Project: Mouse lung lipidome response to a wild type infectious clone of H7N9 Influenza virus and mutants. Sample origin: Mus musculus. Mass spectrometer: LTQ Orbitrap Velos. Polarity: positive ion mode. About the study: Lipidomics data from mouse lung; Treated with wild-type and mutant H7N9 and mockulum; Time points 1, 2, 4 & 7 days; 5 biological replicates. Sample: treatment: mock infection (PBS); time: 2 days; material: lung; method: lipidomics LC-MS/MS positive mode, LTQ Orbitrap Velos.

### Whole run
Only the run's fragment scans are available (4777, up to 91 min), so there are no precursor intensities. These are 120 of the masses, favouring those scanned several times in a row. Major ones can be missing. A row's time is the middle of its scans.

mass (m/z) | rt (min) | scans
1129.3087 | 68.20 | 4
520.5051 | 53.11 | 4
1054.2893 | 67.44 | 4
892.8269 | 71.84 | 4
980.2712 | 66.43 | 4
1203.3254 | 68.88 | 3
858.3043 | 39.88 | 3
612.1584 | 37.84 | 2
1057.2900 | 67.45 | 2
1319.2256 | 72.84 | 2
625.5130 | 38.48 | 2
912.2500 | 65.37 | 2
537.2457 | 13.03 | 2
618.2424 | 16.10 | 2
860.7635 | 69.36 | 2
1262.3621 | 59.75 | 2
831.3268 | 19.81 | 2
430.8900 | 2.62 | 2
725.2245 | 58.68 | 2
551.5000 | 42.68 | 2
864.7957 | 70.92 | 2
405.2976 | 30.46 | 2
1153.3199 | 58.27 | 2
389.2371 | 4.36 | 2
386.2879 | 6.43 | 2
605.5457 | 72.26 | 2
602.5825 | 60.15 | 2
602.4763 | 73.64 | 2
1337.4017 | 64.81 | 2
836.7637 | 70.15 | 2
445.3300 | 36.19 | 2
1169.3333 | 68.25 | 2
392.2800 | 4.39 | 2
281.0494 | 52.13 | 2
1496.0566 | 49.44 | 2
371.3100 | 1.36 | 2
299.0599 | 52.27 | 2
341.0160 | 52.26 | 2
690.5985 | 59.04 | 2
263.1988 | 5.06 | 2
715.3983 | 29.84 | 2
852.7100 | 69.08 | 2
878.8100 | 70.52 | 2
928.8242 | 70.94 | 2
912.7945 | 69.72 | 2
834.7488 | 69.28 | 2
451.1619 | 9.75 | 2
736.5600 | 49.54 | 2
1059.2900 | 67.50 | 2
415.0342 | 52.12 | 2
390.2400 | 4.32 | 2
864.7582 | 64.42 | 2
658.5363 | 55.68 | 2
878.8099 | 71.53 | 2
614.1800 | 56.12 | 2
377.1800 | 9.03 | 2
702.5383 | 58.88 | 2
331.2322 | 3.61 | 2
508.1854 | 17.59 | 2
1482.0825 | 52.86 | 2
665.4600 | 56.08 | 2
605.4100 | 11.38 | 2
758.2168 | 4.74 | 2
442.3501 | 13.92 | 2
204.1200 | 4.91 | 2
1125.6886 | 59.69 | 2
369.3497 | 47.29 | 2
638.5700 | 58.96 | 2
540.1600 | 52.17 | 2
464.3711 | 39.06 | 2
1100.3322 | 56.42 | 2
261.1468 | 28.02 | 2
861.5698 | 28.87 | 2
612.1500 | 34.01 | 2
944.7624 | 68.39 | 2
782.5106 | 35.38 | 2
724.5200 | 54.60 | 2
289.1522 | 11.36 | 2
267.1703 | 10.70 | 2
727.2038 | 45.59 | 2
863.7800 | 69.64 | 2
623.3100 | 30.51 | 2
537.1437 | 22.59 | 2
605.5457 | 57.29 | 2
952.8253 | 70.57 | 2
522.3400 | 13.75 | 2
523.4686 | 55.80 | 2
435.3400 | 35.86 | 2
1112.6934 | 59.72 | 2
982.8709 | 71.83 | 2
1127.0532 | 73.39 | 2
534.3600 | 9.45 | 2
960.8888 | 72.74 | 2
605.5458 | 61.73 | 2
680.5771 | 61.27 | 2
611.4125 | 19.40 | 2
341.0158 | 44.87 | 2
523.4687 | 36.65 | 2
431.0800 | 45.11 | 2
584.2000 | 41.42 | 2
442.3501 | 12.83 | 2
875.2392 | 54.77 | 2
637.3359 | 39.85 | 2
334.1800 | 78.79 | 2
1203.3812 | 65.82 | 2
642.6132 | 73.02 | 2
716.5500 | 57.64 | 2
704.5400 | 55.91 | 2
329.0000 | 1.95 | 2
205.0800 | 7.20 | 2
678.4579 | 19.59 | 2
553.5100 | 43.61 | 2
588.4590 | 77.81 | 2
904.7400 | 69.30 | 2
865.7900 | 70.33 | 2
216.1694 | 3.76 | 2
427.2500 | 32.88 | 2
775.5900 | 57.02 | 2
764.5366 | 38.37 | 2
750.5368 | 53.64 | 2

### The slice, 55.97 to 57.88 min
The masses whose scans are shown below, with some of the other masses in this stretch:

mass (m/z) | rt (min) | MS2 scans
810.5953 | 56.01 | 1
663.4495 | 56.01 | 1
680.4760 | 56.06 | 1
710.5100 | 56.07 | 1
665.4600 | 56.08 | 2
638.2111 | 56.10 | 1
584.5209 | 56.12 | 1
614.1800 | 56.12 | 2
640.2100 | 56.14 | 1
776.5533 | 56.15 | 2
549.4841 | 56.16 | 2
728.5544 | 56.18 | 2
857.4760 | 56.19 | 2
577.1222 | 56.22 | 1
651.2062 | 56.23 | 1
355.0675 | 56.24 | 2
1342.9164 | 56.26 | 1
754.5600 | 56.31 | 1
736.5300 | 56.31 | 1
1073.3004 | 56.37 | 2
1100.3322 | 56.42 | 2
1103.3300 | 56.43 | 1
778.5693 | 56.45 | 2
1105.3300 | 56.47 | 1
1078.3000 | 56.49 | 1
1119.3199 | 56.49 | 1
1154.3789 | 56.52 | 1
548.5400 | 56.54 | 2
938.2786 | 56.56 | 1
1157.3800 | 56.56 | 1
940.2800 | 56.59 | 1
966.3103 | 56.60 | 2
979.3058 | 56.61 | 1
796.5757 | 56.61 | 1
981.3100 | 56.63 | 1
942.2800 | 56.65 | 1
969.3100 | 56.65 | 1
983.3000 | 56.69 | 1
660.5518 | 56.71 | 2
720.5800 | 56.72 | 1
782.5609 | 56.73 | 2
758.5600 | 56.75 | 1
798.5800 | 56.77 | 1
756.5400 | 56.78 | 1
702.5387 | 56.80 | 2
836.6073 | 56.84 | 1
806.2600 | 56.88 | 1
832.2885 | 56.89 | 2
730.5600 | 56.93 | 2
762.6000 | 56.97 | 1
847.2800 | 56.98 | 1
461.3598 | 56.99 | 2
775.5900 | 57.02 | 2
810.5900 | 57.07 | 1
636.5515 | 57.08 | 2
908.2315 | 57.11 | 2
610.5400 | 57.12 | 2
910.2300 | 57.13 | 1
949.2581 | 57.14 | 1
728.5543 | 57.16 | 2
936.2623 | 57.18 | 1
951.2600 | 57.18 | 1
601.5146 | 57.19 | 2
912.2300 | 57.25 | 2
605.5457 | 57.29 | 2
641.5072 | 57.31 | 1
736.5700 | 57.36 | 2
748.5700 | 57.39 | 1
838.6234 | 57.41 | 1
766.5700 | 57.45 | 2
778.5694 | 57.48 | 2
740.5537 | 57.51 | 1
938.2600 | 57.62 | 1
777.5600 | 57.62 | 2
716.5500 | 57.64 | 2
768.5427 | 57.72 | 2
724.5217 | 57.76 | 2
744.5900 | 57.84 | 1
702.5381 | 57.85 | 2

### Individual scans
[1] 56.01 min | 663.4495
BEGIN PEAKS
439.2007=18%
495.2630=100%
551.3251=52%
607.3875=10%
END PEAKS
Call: Putatively Tris(2,4-di-tert-butylphenyl)phosphate (C42H63O4P, [M+H]+): CC(C)(C)c1ccc(OP(=O)(Oc2ccc(C(C)(C)C)cc2C(C)(C)C)Oc2ccc(C(C)(C)C)cc2C(C)(C)C)c(C(C)(C)C)c1. Class: Organic phosphoric acids and derivatives.
Peak assignments:
439.2007 C26H32O4P+
495.2630 C30H40O4P+
551.3251 C34H48O4P+
607.3875 C38H56O4P+

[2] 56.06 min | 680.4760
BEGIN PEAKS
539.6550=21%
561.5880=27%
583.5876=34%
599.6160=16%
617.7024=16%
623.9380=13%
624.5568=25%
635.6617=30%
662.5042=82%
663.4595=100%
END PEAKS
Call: Best ion formula, uncertain: C42H67NO4P+. Another ion of the same compound would help confirm this. Some main peaks are unassigned, so the spectrum may be mixed.

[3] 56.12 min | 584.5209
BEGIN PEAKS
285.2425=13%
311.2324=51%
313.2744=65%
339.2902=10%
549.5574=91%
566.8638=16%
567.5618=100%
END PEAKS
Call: Best ion formula, uncertain: C35H70NO5+. Some main peaks are unassigned, so the spectrum may be mixed.

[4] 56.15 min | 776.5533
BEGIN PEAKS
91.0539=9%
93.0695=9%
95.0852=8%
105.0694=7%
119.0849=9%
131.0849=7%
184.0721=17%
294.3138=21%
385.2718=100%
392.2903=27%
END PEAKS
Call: Ion formula C45H79NO7P+; adduct and structure open. Class: Glycerophospholipids.
Peak assignments:
91.0539 C7H7+
93.0695 C7H9+
95.0852 C7H11+
105.0694 C8H9+
119.0849 C9H11+
131.0849 C10H11+
184.0721 C5H15NO4P+
294.3138 C20H40N+
385.2718 C25H37O3+
392.2903 C20H43NO4P+

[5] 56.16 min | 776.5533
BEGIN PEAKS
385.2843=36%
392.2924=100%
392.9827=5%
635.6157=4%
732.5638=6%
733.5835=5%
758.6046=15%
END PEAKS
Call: Ion formula C45H79NO7P+; adduct and structure open. Class: Glycerophospholipids.
Peak assignments:
385.2843 C22H42O3P+
392.2924 C27H38NO+
732.5638 C44H79NO5P+

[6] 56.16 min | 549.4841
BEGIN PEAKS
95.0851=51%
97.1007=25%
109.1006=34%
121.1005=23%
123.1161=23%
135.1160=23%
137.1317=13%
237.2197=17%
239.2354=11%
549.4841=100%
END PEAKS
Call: Ion formula C35H65O4+; adduct and structure open. Class: Glycerolipids.
Peak assignments:
95.0851 C7H11+
97.1007 C7H13+
109.1006 C8H13+
121.1005 C9H13+
123.1161 C9H15+
135.1160 C10H15+
137.1317 C10H17+
237.2197 C16H29O+
239.2354 C16H31O+
549.4841 C35H65O4+ (precursor)

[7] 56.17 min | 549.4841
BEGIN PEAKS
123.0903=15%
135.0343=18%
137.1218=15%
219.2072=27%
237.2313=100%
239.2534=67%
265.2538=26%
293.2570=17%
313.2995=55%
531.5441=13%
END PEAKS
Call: Ion formula C35H65O4+; adduct and structure open. This scan alone may not settle the call.

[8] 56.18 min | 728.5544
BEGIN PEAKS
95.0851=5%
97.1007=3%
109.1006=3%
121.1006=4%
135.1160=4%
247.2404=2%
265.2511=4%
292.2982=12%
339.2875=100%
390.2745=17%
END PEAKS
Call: Ion C41H79NO7P+, likely [M+H]+ of C41H78NO7P; structure open. Class: Glycerophospholipids.
Peak assignments:
95.0851 C7H11+
135.1160 C10H15+
292.2982 C20H38N+
339.2875 C21H39O3+
390.2745 C20H41NO4P+

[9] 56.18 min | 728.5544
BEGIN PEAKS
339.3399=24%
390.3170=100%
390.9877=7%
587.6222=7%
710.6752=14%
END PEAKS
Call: Ion formula C41H79NO7P+; adduct and structure open. This scan alone may not settle the call.

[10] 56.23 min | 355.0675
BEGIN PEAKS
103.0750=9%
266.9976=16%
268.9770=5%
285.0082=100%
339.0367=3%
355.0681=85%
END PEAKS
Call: Reads as siloxane background ion.

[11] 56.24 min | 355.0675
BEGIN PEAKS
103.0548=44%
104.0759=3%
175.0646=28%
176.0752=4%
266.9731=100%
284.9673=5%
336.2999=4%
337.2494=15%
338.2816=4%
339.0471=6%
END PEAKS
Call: Reads as siloxane background ion. This scan alone may not settle the call.

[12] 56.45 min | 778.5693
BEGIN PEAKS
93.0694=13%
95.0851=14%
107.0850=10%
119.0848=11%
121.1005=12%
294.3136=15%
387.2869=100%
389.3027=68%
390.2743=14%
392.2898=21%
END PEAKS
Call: Ion formula C45H81NO7P+; adduct and structure open. Class: Glycerophospholipids.
Peak assignments:
93.0694 C7H9+
95.0851 C7H11+
107.0850 C8H11+
119.0848 C9H11+
121.1005 C9H13+
294.3136 C20H40N+
387.2869 C25H39O3+
389.3027 C25H41O3+
390.2743 C20H41NO4P+
392.2898 C20H43NO4P+

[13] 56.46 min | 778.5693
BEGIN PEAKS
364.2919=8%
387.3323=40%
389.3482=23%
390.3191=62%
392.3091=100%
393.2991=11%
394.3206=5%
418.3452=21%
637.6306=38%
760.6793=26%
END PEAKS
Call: Ion formula C45H81NO7P+; adduct and structure open. This scan alone may not settle the call.

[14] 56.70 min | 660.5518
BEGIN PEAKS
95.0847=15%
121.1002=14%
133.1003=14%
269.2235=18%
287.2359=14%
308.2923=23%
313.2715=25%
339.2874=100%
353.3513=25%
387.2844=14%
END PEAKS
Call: Ion formula C41H74NO5+; adduct and structure open. Class: Glycerolipids.
Peak assignments:
95.0847 C7H11+
121.1002 C9H13+
133.1003 C10H13+
287.2359 C20H31O+
308.2923 C20H38NO+
313.2715 C19H37O3+
339.2874 C21H39O3+

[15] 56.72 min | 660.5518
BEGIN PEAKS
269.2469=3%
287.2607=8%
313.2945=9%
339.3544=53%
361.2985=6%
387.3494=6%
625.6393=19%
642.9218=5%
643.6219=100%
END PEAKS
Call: Ion formula C41H74NO5+; adduct and structure open. This scan alone may not settle the call. Some main peaks are unassigned, so the spectrum may be mixed.

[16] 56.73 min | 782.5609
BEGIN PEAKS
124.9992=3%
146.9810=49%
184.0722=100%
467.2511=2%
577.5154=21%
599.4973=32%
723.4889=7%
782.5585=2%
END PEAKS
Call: Ion formula C42H82NNaO8P+; adduct and structure open. Class: Glycerophospholipids.
Peak assignments:
146.9810 C2H5NaO4P+
599.4973 C37H68NaO4+
723.4889 C39H73NaO8P+
782.5585 C42H82NNaO8P+ (precursor)

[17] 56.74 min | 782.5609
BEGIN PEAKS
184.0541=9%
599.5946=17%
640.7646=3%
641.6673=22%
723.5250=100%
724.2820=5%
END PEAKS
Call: Best ion formula, uncertain: C42H82NNaO8P+. Class: Glycerophospholipids.
Peak assignments:
599.5946 C38H79O4+
723.5250 C40H77NaO7P+

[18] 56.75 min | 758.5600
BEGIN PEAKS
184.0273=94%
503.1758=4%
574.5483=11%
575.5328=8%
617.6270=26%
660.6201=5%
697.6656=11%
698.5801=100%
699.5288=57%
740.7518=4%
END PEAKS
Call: Tentatively the lipid PC O-32:0;O (C40H82NO8P, [M+Na]+). Another ion of the same compound would help confirm this.
Peak assignments:
574.5483 C36H73NNaO2+
575.5328 C36H72NaO3+

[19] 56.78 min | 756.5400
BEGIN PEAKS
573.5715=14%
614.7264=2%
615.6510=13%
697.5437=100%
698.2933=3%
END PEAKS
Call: Formula candidates: C42H80NO6P2+ 0.26.

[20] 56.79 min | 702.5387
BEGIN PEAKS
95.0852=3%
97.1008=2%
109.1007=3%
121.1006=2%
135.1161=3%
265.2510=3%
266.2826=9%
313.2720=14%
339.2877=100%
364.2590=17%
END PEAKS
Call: Ion C39H77NO7P+, likely [M+H]+ of C39H76NO7P; structure open. Class: Glycerophospholipids.
Peak assignments:
266.2826 C18H36N+
313.2720 C19H37O3+
339.2877 C21H39O3+
364.2590 C18H39NO4P+

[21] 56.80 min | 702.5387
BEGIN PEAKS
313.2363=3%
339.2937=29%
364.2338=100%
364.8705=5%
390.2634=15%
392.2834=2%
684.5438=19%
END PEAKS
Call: Best ion formula, uncertain: C39H77NO7P+. This scan alone may not settle the call.

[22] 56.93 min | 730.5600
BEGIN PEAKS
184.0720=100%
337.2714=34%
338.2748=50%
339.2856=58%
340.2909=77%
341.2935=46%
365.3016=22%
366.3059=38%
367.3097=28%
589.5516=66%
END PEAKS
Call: No confident match or formula.

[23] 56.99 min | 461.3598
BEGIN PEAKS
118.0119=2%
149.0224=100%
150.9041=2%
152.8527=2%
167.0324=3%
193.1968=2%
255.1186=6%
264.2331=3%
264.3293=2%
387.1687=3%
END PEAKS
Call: Ion C29H49O4+, likely [M+H]+ of C29H48O4; structure open. Class: Benzene and substituted derivatives.
Ranked candidates for C29H48O4 [M+H]+:
1-O-decyl 2-O-undecyl benzene-1,2-dicarboxylate, CCCCCCCCCCCOC(=O)c1ccccc1C(=O)OCCCCCCCCCC (0.16)
2-henicosoxycarbonylbenzoic acid, CCCCCCCCCCCCCCCCCCCCCOC(=O)c1ccccc1C(=O)O (0.10)
2-O-heptan-2-yl 1-O-tetradecyl benzene-1,2-dicarboxylate, CCCCCCCCCCCCCCOC(=O)c1ccccc1C(=O)OC(C)CCCCC (0.03)
not listed (0.71)
Peak assignments:
149.0224 C8H5O3+

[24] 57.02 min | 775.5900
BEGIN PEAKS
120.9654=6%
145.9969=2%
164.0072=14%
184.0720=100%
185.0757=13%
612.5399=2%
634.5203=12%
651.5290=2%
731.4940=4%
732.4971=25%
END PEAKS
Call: Likely the lipid PC 34:2 (C42H80NO8P, [M+NH4]+). This scan alone may not settle the call.
Peak assignments:
184.0720 C5H15NO4P+

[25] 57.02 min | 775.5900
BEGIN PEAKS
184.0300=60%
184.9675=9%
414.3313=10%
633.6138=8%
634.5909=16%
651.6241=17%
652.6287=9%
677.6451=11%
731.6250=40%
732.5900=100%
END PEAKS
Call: Best ion formula, uncertain: C42H84N2O8P+.

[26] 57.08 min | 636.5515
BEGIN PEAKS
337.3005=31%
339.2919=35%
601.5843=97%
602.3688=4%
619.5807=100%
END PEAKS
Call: Reads as inorganic or metal-containing ion.

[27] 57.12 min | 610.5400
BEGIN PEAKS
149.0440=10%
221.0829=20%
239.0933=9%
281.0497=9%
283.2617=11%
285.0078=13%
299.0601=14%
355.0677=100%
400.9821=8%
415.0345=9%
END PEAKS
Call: Reads as siloxane background ion.

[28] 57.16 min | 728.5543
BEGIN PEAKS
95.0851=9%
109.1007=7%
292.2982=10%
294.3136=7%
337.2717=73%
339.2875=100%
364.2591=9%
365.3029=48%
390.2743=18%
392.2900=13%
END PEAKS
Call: Ion C41H79NO7P+, likely [M+H]+ of C41H78NO7P; structure open. Class: Glycerophospholipids.
Peak assignments:
95.0851 C7H11+
109.1007 C8H13+
292.2982 C20H38N+
294.3136 C20H40N+
337.2717 C21H37O3+
339.2875 C21H39O3+
364.2591 C18H39NO4P+
365.3029 C23H41O3+
390.2743 C20H41NO4P+
392.2900 C20H43NO4P+

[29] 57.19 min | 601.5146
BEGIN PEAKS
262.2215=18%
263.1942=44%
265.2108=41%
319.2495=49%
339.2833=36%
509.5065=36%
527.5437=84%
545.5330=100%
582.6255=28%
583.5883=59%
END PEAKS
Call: Best ion formula, uncertain: C39H69O4+. Some main peaks are unassigned, so the spectrum may be mixed.

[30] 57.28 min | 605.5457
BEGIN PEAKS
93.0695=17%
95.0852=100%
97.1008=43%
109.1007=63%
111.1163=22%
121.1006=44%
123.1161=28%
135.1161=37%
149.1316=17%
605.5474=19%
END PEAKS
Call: Ion C39H73O4+, likely [M+H-H2O]+ of C39H74O5; structure open. Class: Glycerolipids.
Peak assignments:
93.0695 C7H9+
95.0852 C7H11+
97.1008 C7H13+
109.1007 C8H13+
111.1163 C8H15+
121.1006 C9H13+
123.1161 C9H15+
135.1161 C10H15+
149.1316 C11H17+
605.5474 C39H73O4+ (precursor)

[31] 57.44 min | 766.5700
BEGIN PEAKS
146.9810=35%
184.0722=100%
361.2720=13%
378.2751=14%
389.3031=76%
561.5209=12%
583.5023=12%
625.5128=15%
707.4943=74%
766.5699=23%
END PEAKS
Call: Ion formula C44H81NO7P+; adduct and structure open. Class: Glycerophospholipids.
Peak assignments:
184.0722 C5H15NO4P+
361.2720 C23H37O3+
378.2751 C19H41NO4P+
389.3031 C25H41O3+
561.5209 C37H69O3+
625.5128 C34H74O7P+
766.5699 C44H81NO7P+ (precursor)

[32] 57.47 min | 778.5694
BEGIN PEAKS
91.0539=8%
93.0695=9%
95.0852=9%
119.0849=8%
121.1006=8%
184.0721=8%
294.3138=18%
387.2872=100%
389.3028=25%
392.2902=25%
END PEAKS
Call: Ion formula C45H81NO7P+; adduct and structure open. Class: Glycerophospholipids.
Peak assignments:
91.0539 C7H7+
93.0695 C7H9+
95.0852 C7H11+
119.0849 C9H11+
121.1006 C9H13+
184.0721 C5H15NO4P+
294.3138 C20H40N+
387.2872 C25H39O3+
389.3028 C25H41O3+
392.2902 C20H43NO4P+

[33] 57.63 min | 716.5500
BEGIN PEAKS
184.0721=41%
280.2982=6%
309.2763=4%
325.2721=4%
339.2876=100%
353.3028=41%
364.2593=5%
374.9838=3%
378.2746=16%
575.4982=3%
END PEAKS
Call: Ion C40H79NO7P+, likely [M+H]+ of C40H78NO7P; structure open. Class: Glycerophospholipids.
Peak assignments:
184.0721 C5H15NO4P+
280.2982 C19H38N+
309.2763 C20H37O2+
339.2876 C21H39O3+
353.3028 C22H41O3+
364.2593 C18H39NO4P+
378.2746 C19H41NO4P+

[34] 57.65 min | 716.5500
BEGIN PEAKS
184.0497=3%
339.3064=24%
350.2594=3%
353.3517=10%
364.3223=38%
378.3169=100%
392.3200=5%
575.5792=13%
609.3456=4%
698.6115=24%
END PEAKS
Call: Ion formula C40H79NO7P+; adduct and structure open. This scan alone may not settle the call.

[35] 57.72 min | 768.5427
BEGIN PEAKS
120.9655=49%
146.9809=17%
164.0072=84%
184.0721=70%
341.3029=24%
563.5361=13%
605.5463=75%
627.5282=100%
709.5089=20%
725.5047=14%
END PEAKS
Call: Unknown.

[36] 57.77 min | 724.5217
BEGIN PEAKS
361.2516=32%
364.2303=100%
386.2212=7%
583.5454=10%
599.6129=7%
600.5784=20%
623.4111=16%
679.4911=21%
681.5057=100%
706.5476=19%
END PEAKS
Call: Ion formula C39H76NNaO7P+; adduct and structure open. This scan alone may not settle the call.

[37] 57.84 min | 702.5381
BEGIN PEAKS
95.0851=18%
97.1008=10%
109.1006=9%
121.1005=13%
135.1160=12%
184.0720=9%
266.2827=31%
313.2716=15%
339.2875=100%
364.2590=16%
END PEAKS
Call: Ion C39H77NO7P+, likely [M+H]+ of C39H76NO7P; structure open. Class: Glycerophospholipids.
Peak assignments:
95.0851 C7H11+
97.1008 C7H13+
109.1006 C8H13+
121.1005 C9H13+
135.1160 C10H15+
184.0720 C5H15NO4P+
266.2827 C18H36N+
313.2716 C19H37O3+
339.2875 C21H39O3+
364.2590 C18H39NO4P+

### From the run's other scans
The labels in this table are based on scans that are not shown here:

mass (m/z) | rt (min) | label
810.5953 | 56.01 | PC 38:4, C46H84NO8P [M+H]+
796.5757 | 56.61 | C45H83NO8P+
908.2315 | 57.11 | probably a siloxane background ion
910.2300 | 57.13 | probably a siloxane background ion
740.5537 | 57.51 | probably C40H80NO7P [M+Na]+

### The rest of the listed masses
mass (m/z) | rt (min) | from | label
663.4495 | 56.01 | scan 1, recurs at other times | putatively Tris(2,4-di-tert-butylphenyl)phosphate, C42H63O4P [M+H]+, usually a lab contaminant (perhaps background, or a peak's tail)
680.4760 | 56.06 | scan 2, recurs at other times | tentatively C42H67NO4P+ (the spectrum may be mixed) (perhaps background, or a peak's tail)
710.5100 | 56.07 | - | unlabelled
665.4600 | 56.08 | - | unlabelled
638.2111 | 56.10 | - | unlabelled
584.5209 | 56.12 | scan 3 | tentatively C35H70NO5+ (the spectrum may be mixed)
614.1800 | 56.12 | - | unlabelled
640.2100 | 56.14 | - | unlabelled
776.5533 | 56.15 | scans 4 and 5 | C45H79NO7P+
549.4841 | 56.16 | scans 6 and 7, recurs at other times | C35H65O4+ (perhaps background, or a peak's tail)
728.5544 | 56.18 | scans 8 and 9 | probably C41H78NO7P [M+H]+
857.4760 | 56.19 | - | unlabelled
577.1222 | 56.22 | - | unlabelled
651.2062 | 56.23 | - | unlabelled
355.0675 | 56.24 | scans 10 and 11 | probably a siloxane background ion
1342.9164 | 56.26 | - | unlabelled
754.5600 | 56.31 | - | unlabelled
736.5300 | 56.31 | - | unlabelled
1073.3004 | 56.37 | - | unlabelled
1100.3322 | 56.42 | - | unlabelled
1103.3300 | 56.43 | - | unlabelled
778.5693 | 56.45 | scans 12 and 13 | C45H81NO7P+
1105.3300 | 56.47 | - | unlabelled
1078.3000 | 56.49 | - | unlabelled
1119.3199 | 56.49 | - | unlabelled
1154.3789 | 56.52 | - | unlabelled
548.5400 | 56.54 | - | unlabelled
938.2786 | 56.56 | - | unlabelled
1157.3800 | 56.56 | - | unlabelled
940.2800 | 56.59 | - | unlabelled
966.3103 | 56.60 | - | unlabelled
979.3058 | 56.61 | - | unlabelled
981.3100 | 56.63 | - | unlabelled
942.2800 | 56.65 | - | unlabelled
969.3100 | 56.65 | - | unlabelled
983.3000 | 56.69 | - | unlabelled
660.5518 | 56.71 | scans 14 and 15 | C41H74NO5+
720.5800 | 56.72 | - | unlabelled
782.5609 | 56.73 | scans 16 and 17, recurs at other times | C42H82NNaO8P+ (perhaps background, or a peak's tail)
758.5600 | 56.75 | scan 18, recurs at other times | tentatively PC O-32:0;O, C40H82NO8P [M+Na]+ (perhaps background, or a peak's tail)
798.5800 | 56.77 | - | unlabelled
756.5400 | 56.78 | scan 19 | unlabelled
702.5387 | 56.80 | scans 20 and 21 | probably C39H76NO7P [M+H]+
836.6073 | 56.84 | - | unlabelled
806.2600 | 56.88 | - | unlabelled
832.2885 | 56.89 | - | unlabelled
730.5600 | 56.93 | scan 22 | unlabelled
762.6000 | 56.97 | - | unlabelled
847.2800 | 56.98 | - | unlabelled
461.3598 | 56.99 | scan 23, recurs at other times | probably C29H48O4 [M+H]+ (perhaps background, or a peak's tail)
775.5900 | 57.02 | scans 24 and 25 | likely PC 34:2, C42H80NO8P [M+NH4]+
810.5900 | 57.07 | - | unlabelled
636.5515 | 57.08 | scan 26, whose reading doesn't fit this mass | unlabelled
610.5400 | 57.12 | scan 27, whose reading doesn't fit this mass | unlabelled
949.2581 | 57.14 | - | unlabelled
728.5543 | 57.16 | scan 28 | probably C41H78NO7P [M+H]+
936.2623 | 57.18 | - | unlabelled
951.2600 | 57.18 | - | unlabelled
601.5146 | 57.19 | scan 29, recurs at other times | tentatively C39H69O4+ (the spectrum may be mixed) (perhaps background, or a peak's tail)
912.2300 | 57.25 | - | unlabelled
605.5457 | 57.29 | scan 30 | probably C39H74O5 [M+H-H2O]+
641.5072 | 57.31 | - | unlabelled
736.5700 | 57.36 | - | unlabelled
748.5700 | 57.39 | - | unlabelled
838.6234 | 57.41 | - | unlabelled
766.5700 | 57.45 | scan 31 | C44H81NO7P+
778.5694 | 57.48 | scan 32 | C45H81NO7P+
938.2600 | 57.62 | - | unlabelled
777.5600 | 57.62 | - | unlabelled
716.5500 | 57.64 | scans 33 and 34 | probably C40H78NO7P [M+H]+
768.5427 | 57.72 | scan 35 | unlabelled
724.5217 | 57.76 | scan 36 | probably C39H76NNaO7P+
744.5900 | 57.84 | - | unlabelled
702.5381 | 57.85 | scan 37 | probably C39H76NO7P [M+H]+